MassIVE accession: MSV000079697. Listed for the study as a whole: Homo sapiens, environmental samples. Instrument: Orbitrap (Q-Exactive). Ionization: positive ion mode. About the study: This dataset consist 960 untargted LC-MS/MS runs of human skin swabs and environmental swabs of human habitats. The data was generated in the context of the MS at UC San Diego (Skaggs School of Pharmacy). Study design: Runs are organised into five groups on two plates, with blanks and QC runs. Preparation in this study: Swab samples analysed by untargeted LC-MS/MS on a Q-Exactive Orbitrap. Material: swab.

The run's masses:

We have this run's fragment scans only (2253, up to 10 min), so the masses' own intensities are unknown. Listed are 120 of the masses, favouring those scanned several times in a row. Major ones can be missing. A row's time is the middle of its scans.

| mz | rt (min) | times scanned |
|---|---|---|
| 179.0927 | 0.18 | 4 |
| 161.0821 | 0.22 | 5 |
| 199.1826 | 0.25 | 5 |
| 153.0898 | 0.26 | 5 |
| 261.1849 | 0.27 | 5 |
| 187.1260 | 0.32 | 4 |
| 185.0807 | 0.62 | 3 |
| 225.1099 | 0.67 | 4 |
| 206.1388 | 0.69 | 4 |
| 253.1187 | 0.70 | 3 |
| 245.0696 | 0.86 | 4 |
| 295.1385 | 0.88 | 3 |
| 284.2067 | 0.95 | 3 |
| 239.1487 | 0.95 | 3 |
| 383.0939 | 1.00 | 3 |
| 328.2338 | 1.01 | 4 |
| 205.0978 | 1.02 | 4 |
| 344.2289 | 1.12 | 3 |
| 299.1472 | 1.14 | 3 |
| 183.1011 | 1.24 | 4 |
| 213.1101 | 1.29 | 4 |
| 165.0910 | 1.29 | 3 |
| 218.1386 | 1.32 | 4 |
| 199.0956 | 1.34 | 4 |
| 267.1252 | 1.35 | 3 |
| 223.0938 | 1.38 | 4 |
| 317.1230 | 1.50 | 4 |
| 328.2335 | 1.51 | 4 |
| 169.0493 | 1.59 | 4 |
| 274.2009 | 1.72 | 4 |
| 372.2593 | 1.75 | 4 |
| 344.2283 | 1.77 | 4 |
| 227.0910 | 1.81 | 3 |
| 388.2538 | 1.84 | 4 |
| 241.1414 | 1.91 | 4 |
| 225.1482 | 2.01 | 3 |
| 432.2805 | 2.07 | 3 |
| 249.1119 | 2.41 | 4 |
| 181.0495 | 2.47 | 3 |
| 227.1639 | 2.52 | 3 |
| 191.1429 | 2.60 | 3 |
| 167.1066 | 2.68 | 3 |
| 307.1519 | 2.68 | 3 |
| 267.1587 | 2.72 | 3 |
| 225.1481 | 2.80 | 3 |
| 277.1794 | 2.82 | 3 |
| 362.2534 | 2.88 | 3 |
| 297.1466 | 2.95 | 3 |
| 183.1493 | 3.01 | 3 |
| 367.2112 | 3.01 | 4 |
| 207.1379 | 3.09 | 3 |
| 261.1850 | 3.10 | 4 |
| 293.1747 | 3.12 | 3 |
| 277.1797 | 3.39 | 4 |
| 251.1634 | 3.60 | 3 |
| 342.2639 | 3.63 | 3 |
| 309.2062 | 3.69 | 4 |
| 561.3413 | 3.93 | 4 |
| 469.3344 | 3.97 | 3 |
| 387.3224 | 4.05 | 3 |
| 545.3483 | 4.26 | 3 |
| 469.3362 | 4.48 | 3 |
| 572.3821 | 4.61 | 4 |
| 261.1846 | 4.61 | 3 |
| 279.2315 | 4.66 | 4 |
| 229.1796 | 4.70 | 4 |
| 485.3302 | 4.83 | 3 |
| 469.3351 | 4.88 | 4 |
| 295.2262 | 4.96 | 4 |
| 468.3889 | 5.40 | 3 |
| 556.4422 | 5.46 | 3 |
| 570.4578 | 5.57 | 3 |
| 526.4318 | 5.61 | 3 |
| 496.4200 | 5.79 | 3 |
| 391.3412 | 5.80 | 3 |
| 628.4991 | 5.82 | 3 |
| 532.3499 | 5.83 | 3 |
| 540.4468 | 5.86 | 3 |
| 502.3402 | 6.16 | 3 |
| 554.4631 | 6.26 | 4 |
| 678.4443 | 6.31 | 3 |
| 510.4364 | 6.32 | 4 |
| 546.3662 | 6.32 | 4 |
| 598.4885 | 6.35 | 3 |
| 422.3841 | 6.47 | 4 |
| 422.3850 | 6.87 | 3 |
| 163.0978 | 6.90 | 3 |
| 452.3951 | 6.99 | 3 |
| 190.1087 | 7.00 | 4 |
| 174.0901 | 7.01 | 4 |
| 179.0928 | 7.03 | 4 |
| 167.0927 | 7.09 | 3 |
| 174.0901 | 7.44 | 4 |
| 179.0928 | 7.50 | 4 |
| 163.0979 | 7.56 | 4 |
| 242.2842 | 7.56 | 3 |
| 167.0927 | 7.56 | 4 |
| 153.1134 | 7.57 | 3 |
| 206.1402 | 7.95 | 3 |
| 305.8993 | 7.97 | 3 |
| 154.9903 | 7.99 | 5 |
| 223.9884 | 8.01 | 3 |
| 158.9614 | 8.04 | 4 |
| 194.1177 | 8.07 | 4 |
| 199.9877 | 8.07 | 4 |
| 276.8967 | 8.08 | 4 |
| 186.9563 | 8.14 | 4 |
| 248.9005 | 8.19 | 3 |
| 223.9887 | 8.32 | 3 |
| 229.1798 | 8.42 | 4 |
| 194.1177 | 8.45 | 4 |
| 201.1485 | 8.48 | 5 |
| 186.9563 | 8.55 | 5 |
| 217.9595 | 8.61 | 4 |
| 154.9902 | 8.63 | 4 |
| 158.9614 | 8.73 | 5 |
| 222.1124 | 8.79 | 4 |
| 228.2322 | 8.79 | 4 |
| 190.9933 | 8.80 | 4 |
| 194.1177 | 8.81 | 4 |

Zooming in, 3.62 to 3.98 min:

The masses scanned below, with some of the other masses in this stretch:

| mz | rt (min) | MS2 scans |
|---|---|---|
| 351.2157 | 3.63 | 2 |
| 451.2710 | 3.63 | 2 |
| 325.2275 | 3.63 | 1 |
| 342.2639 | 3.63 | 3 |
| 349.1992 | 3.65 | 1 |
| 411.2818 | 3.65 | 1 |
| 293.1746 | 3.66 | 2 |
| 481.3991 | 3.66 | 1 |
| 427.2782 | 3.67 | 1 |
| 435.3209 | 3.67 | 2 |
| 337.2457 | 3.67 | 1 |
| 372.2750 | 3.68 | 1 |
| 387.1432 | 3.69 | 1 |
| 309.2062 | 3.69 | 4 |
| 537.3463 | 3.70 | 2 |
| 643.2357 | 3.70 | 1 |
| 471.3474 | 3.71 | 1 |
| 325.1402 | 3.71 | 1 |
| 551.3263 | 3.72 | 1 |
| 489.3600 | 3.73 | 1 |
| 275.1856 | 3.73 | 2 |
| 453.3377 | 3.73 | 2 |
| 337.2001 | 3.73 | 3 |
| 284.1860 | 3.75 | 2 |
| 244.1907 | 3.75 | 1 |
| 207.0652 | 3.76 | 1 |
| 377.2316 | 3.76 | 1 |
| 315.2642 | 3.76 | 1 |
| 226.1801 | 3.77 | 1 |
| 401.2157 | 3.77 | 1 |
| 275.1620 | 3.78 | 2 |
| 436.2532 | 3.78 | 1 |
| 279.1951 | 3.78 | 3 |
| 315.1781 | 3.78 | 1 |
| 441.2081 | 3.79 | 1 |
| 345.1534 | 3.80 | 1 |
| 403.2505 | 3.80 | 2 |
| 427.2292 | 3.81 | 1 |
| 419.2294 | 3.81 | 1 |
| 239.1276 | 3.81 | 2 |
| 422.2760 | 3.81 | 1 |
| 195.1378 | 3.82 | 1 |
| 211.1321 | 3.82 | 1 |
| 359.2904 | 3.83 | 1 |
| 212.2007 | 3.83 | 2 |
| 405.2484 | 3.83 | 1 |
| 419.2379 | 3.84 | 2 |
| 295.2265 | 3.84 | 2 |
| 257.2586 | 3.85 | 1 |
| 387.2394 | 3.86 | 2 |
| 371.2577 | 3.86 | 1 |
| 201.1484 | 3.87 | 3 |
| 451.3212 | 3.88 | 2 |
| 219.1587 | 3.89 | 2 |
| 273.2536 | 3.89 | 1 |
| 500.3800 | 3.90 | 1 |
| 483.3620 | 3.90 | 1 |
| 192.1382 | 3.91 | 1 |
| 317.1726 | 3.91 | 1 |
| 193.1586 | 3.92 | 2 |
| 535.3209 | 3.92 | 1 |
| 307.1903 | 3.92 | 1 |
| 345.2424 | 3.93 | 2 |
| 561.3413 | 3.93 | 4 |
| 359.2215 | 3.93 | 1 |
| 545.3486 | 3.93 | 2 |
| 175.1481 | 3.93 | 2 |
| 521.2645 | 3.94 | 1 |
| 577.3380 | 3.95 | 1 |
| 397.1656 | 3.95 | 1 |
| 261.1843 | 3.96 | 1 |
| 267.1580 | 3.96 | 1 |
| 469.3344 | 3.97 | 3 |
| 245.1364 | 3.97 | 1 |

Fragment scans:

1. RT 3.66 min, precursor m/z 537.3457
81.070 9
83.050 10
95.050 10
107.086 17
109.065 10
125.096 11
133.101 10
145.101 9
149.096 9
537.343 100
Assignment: Fragments with one fitting formula: 145.101 C11H13+, 133.101 C10H13+, 125.096 C8H13O+, 109.065 C7H9O+, 107.086 C8H11+, 95.050 C6H7O+, 83.050 C5H7O+, 81.070 C6H9+. No confident formula. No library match.

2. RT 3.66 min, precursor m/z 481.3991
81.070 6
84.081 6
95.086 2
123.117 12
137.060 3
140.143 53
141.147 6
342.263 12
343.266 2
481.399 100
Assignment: Composition C28H53N2O4+; not identified further. Class: Fatty Acyls.
Assigned peaks:
- m/z 481.399 C28H53N2O4+ precursor
- m/z 342.263 C19H36NO4+
- m/z 140.143 C9H18N+
- m/z 137.060 C8H9O2+
- m/z 123.117 C9H15+
- m/z 95.086 C7H11+
- m/z 84.081 C5H10N+
- m/z 81.070 C6H9+

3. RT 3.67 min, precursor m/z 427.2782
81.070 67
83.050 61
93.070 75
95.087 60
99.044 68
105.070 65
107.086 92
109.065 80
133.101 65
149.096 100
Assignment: Fragments with one fitting formula: 149.096 C10H13O+, 133.101 C10H13+, 109.065 C7H9O+, 107.086 C8H11+, 105.070 C8H9+, 99.044 C5H7O2+, 93.070 C7H9+, 83.050 C5H7O+, 81.070 C6H9+. No confident formula. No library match.

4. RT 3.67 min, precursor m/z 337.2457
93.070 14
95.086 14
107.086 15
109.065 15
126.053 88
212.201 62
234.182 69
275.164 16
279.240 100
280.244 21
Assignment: Fragments with one fitting formula: 109.065 C7H9O+, 107.086 C8H11+, 95.086 C7H11+, 93.070 C7H9+. No confident formula. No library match.

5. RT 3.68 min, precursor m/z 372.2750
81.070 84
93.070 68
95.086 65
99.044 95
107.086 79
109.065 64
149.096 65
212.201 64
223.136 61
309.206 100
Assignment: Tentative composition C20H38NO5+. This scan alone may not settle the call.
Assigned peaks:
- m/z 309.206 C18H29O4+
- m/z 212.201 C13H26NO+
- m/z 149.096 C10H13O+
- m/z 109.065 C7H9O+
- m/z 107.086 C8H11+
- m/z 99.044 C5H7O2+
- m/z 95.086 C7H11+
- m/z 93.070 C7H9+
- m/z 81.070 C6H9+

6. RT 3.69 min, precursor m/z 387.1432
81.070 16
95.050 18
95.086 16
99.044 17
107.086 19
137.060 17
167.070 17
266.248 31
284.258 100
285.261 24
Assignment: C21H23O7+; most likely C21H22O7 as [M+H]+. No structure assigned.
Assigned peaks:
- m/z 167.070 C9H11O3+
- m/z 137.060 C8H9O2+
- m/z 107.086 C8H11+
- m/z 99.044 C5H7O2+
- m/z 95.086 C7H11+
- m/z 95.050 C6H7O+
- m/z 81.070 C6H9+

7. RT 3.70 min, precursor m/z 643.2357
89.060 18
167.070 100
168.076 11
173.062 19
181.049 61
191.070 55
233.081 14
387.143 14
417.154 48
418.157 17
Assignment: C33H39O13+; most likely C33H38O13 as [M+H]+. No structure assigned. Class: Furanoid lignans.
Assigned peaks:
- m/z 417.154 C22H25O8+
- m/z 387.143 C21H23O7+
- m/z 233.081 C13H13O4+
- m/z 191.070 C11H11O3+
- m/z 181.049 C9H9O4+
- m/z 167.070 C9H11O3+
- m/z 89.060 C4H9O2+

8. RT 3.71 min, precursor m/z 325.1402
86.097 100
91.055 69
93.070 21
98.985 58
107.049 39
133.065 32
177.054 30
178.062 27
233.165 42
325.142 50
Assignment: Fragments with one fitting formula: 107.049 C7H7O+, 93.070 C7H9+, 91.055 C7H7+, 86.097 C5H12N+. Commonly read as 91.055 (benzyl or tropylium), 86.097 (leucine or isoleucine immonium), though other structures fit. No confident formula. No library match.

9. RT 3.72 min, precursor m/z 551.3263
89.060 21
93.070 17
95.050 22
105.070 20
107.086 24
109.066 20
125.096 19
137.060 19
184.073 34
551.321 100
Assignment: Fragments with one fitting formula: 125.096 C8H13O+, 107.086 C8H11+, 105.070 C8H9+, 95.050 C6H7O+, 93.070 C7H9+, 89.060 C4H9O2+. Commonly read as 89.060 (polyethylene glycol unit), though other structures fit. No confident formula. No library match.

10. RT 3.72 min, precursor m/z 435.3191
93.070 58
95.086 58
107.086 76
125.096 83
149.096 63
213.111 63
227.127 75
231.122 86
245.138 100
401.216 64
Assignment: Fragments with one fitting formula: 149.096 C10H13O+, 125.096 C8H13O+, 107.086 C8H11+, 95.086 C7H11+, 93.070 C7H9+. No confident formula. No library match.

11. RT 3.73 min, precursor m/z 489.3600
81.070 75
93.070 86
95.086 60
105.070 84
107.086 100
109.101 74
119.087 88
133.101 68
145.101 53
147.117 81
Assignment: Fragments with one fitting formula: 147.117 C11H15+, 145.101 C11H13+, 133.101 C10H13+, 109.101 C8H13+, 107.086 C8H11+, 105.070 C8H9+, 95.086 C7H11+, 93.070 C7H9+, 81.070 C6H9+. No confident formula. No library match.

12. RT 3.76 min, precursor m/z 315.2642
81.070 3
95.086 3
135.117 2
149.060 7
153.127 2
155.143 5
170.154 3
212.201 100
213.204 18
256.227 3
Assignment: Composition C17H35N2O3+; not identified further.
Assigned peaks:
- m/z 212.201 C13H26NO+
- m/z 155.143 C10H19O+
- m/z 149.060 C9H9O2+
Chance of each structure for C17H34N2O3 [M+H]+:
- 0.53 2-[3-(decanoylamino)propyl-dimethylazaniumyl]acetate, CCCCCCCCCC(=O)NCCC[N+](C)(C)CC(=O)[O-]
- 0.47 something else

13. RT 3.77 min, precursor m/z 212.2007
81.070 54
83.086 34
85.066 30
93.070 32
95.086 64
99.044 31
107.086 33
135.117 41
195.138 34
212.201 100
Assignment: C13H26NO+; most likely C13H25NO as [M+H]+. No structure assigned.

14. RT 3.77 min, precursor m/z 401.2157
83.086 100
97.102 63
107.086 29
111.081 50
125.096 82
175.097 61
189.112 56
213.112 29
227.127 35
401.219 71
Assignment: Tentative composition C20H33O8+. May be an in-source fragment.
Assigned peaks:
- m/z 401.219 C20H33O8+ precursor
- m/z 227.127 C12H19O4+
- m/z 213.112 C11H17O4+
- m/z 189.112 C9H17O4+
- m/z 175.097 C8H15O4+
- m/z 125.096 C8H13O+
- m/z 111.081 C7H11O+
- m/z 107.086 C8H11+
- m/z 97.102 C7H13+
- m/z 83.086 C6H11+

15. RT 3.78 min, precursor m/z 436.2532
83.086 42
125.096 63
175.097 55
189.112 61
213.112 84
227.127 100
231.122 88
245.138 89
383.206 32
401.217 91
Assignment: Tentative composition C20H38NO9+.
Assigned peaks:
- m/z 401.217 C20H33O8+ (loss of H2O + NH3)
- m/z 383.206 C20H31O7+ (loss of 2 H2O + NH3)
- m/z 245.138 C12H21O5+
- m/z 231.122 C11H19O5+
- m/z 227.127 C12H19O4+
- m/z 213.112 C11H17O4+
- m/z 189.112 C9H17O4+
- m/z 175.097 C8H15O4+
- m/z 125.096 C8H13O+
- m/z 83.086 C6H11+

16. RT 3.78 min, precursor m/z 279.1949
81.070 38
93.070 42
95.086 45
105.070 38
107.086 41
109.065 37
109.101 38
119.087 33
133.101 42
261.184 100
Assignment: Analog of 1-methyl-4-(6-methylhept-5-en-2-yl)-2,3-dioxabicyclo[2.2.2]oct-5-ene (CC(C)=CCCC(C)C12C=CC(C)(CC1)OO2); mass difference +42.0106, +C2H2O. That gives C17H26O3 ([M+H]+). Treat the relationship as a lead only.
Assigned peaks:
- m/z 261.184 C17H25O2+ (loss of H2O)
- m/z 133.101 C10H13+
- m/z 109.101 C8H13+
- m/z 109.065 C7H9O+
- m/z 107.086 C8H11+
- m/z 105.070 C8H9+
- m/z 95.086 C7H11+
- m/z 93.070 C7H9+
- m/z 81.070 C6H9+

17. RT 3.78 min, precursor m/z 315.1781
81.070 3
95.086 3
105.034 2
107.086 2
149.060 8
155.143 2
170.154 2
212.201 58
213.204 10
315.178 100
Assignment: Tentative composition C14H28NaO6+. This ion alone may not settle the call.

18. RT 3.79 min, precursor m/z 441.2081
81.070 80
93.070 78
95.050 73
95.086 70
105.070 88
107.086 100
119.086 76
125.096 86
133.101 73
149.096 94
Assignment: Tentative composition C20H34NaO9+.
Assigned peaks:
- m/z 149.096 C10H13O+
- m/z 133.101 C10H13+
- m/z 125.096 C8H13O+
- m/z 119.086 C9H11+
- m/z 107.086 C8H11+
- m/z 105.070 C8H9+
- m/z 95.086 C7H11+
- m/z 95.050 C6H7O+
- m/z 93.070 C7H9+
- m/z 81.070 C6H9+

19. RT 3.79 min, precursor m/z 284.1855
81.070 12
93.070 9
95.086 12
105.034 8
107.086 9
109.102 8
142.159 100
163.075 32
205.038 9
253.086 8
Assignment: Composition C15H26NO4+; not identified further.
Assigned peaks:
- m/z 109.102 C8H13+
- m/z 107.086 C8H11+
- m/z 105.034 C7H5O+
- m/z 95.086 C7H11+
- m/z 93.070 C7H9+
- m/z 81.070 C6H9+

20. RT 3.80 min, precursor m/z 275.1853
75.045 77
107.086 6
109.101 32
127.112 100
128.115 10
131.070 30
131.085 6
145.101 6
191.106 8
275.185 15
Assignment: Tentative composition C14H27O5+.
Assigned peaks:
- m/z 275.185 C14H27O5+ precursor
- m/z 191.106 C12H15O2+
- m/z 145.101 C11H13+
- m/z 131.085 C10H11+
- m/z 131.070 C6H11O3+
- m/z 127.112 C8H15O+
- m/z 109.101 C8H13+
- m/z 107.086 C8H11+
- m/z 75.045 C3H7O2+

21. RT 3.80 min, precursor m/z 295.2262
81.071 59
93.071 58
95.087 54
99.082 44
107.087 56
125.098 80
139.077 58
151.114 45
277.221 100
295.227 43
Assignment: Composition C18H31O3+; not identified further. This scan alone may not settle the call. Some main peaks are unassigned, so the spectrum may be mixed.

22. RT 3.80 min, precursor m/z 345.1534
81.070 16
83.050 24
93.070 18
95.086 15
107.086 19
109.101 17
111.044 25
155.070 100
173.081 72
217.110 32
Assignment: The ion at 173.081 would be the monomer if this is a proton-bound dimer. Fragments with one fitting formula: 155.070 C8H11O3+, 111.044 C6H7O2+, 109.101 C8H13+, 107.086 C8H11+, 95.086 C7H11+, 93.070 C7H9+, 83.050 C5H7O+, 81.070 C6H9+. No confident formula. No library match.

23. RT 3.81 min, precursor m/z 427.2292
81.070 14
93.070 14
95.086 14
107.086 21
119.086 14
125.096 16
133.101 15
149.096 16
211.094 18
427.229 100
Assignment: Tentative composition C20H36NaO8+.
Assigned peaks:
- m/z 427.229 C20H36NaO8+ precursor
- m/z 211.094 C9H16NaO4+
- m/z 149.096 C10H13O+
- m/z 133.101 C10H13+
- m/z 125.096 C8H13O+
- m/z 119.086 C9H11+
- m/z 107.086 C8H11+
- m/z 95.086 C7H11+
- m/z 93.070 C7H9+
- m/z 81.070 C6H9+

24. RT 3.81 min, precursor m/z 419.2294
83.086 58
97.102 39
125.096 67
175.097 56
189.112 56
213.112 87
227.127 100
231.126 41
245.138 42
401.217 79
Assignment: Tentative composition C20H35O9+.
Assigned peaks:
- m/z 401.217 C20H33O8+ (loss of H2O)
- m/z 245.138 C12H21O5+
- m/z 227.127 C12H19O4+
- m/z 213.112 C11H17O4+
- m/z 189.112 C9H17O4+
- m/z 175.097 C8H15O4+
- m/z 125.096 C8H13O+
- m/z 97.102 C7H13+
- m/z 83.086 C6H11+

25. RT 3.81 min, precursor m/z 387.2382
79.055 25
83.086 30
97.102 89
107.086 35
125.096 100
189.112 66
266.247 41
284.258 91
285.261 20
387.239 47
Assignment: Composition C20H35O7+; not identified further. This scan alone may not settle the call.
Assigned peaks:
- m/z 387.239 C20H35O7+ precursor
- m/z 189.112 C9H17O4+
- m/z 125.096 C8H13O+
- m/z 107.086 C8H11+
- m/z 97.102 C7H13+
- m/z 83.086 C6H11+
- m/z 79.055 C6H7+

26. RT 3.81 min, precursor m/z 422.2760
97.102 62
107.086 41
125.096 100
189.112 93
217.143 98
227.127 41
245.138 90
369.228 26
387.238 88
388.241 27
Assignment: Tentative composition C20H40NO8+.
Assigned peaks:
- m/z 387.238 C20H35O7+ (loss of H2O + NH3)
- m/z 369.228 C20H33O6+ (loss of 2 H2O + NH3)
- m/z 245.138 C12H21O5+
- m/z 227.127 C12H19O4+
- m/z 217.143 C11H21O4+
- m/z 189.112 C9H17O4+
- m/z 125.096 C8H13O+
- m/z 107.086 C8H11+
- m/z 97.102 C7H13+

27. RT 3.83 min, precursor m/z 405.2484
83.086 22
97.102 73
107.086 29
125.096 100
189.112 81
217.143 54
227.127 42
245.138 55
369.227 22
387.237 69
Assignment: Tentative composition C20H37O8+.
Assigned peaks:
- m/z 387.237 C20H35O7+ (loss of H2O)
- m/z 369.227 C20H33O6+ (loss of 2 H2O)
- m/z 245.138 C12H21O5+
- m/z 227.127 C12H19O4+
- m/z 217.143 C11H21O4+
- m/z 189.112 C9H17O4+
- m/z 125.096 C8H13O+
- m/z 107.086 C8H11+
- m/z 97.102 C7H13+
- m/z 83.086 C6H11+

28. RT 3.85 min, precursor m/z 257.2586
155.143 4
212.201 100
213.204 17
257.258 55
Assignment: Likely N-[3-(dimethylamino)propyl]decanamide, CCCCCCCCCC(=O)NCCCN(C)C (C15H32N2O, [M+H]+). Class: Fatty Acyls.
Assigned peaks:
- m/z 257.258 C15H33N2O+ precursor
- m/z 212.201 C13H26NO+ (loss of C2H7N)
Chance of each structure for C15H32N2O [M+H]+:
- 0.79 N-[3-(dimethylamino)propyl]decanamide, CCCCCCCCCC(=O)NCCCN(C)C
- 0.21 something else

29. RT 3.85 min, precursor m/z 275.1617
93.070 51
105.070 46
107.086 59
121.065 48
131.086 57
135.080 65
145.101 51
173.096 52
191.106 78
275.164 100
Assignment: Fragments with one fitting formula: 135.080 C9H11O+, 121.065 C8H9O+, 107.086 C8H11+, 105.070 C8H9+, 93.070 C7H9+. Candidate ion formulas, none certain: C15H24NaO3+ 0.16. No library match. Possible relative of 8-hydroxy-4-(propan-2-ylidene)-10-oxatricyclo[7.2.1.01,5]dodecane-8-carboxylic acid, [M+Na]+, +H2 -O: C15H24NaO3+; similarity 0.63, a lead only.

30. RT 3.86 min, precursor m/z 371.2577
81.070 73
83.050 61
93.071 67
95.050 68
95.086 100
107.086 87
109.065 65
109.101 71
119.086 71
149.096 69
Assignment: C24H35O3+; most likely C24H34O3 as [M+H]+. No structure assigned.
Assigned peaks:
- m/z 149.096 C10H13O+
- m/z 119.086 C9H11+
- m/z 109.101 C8H13+
- m/z 109.065 C7H9O+
- m/z 107.086 C8H11+
- m/z 95.086 C7H11+
- m/z 95.050 C6H7O+
- m/z 83.050 C5H7O+
- m/z 81.070 C6H9+

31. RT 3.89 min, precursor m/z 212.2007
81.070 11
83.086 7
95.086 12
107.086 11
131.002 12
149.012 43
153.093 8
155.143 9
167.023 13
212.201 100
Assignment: Tentative composition C13H26NO+.

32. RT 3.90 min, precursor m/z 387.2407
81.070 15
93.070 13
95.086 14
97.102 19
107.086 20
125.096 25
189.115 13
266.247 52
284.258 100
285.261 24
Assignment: Fragments with one fitting formula: 125.096 C8H13O+, 107.086 C8H11+, 97.102 C7H13+, 95.086 C7H11+, 93.070 C7H9+, 81.070 C6H9+. No confident formula. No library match.

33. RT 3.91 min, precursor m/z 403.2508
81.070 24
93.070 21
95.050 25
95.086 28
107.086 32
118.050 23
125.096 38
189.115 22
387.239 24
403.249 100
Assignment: Fragments with one fitting formula: 125.096 C8H13O+, 118.050 C4H8NO3+, 107.086 C8H11+, 95.086 C7H11+, 95.050 C6H7O+, 93.070 C7H9+, 81.070 C6H9+. No confident formula. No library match.

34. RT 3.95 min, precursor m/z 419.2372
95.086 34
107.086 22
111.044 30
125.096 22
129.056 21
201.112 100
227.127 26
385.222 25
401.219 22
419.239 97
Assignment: Fragments with one fitting formula: 125.096 C8H13O+, 111.044 C6H7O2+, 107.086 C8H11+, 95.086 C7H11+. No confident formula. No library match.

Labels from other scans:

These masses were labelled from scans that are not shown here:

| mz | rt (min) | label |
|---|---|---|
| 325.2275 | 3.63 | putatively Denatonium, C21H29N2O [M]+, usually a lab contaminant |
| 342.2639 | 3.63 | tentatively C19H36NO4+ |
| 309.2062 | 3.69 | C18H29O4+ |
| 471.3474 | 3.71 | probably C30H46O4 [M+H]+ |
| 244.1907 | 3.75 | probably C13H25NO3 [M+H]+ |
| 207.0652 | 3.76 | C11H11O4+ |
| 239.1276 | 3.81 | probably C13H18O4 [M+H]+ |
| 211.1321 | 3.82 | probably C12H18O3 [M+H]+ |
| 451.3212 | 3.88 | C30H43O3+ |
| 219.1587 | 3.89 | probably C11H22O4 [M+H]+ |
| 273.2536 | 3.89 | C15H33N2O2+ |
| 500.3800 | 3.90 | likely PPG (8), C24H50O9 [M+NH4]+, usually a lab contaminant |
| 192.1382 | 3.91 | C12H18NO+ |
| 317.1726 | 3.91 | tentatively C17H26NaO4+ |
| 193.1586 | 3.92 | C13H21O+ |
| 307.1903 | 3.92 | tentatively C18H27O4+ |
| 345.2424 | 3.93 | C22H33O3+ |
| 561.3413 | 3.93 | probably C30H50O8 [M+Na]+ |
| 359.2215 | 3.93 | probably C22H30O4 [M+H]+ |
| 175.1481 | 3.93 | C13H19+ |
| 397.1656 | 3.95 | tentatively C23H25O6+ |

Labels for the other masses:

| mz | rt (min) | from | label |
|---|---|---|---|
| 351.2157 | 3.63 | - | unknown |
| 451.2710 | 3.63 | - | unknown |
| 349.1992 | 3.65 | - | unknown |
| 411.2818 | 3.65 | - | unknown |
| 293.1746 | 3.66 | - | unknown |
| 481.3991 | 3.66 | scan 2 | C28H53N2O4+ |
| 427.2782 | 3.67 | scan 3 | unknown |
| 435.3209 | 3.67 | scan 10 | unknown |
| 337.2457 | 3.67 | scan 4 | unknown |
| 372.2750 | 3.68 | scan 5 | tentatively C20H38NO5+ |
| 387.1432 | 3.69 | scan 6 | probably C21H22O7 [M+H]+ |
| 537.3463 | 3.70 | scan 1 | unknown |
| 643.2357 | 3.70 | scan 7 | probably C33H38O13 [M+H]+ |
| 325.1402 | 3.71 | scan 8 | unknown |
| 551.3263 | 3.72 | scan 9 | unknown |
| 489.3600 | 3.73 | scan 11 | unknown |
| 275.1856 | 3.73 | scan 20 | tentatively C14H27O5+ |
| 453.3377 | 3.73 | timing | probably [M+H-H2O]+ of the molecule that gives 471.3474 (C30H46O4) |
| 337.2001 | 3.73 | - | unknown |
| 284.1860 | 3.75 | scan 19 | C15H26NO4+ |
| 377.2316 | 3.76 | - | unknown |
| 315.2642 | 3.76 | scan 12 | C17H35N2O3+ |
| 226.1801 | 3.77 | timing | probably [M+H-H2O]+ of the molecule that gives 244.1907 (C13H25NO3) |
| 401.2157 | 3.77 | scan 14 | tentatively C20H33O8+ |
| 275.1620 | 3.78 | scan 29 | unknown |
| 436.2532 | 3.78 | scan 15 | tentatively C20H38NO9+ |
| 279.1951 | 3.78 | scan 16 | probably C17H26O3 [M+H]+ |
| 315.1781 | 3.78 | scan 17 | tentatively C14H28NaO6+ |
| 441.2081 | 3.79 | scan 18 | tentatively C20H34NaO9+ |
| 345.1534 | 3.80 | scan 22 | unknown |
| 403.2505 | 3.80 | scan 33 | unknown |
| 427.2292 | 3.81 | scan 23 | tentatively C20H36NaO8+ |
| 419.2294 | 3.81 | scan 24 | tentatively C20H35O9+ |
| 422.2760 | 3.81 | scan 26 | tentatively C20H40NO8+ |
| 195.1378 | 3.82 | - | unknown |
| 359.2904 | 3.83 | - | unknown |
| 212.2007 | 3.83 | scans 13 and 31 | probably C13H25NO [M+H]+ |
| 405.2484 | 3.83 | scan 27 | tentatively C20H37O8+ |
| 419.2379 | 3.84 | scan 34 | unknown |
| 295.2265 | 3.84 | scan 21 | probably C18H31O3+ (the spectrum may be mixed) |
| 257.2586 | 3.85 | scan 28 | likely N-[3-(dimethylamino)propyl]decanamide, C15H32N2O [M+H]+, usually a lab contaminant |
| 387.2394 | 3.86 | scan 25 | probably C20H35O7+ |
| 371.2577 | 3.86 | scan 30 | probably C24H34O3 [M+H]+ |
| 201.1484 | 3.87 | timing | probably [M+H-H2O]+ of the molecule that gives 219.1587 (C11H22O4) |
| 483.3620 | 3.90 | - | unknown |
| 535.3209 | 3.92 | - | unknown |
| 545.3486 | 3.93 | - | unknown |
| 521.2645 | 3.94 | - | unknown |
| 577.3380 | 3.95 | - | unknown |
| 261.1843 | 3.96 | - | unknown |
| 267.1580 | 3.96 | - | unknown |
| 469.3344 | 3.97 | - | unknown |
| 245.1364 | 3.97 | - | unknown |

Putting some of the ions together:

- At 3.71 min, 2 masses probably come from one molecule, C30H46O4: 471.3474 [M+H]+ and 453.3377 [M+H-H2O]+.
- At 3.75 min, 2 masses probably come from one molecule, C13H25NO3: 244.1907 [M+H]+ and 226.1801 [M+H-H2O]+.
- At 3.89 min, 2 masses probably come from one molecule, C11H22O4: 219.1587 [M+H]+ and 201.1484 [M+H-H2O]+.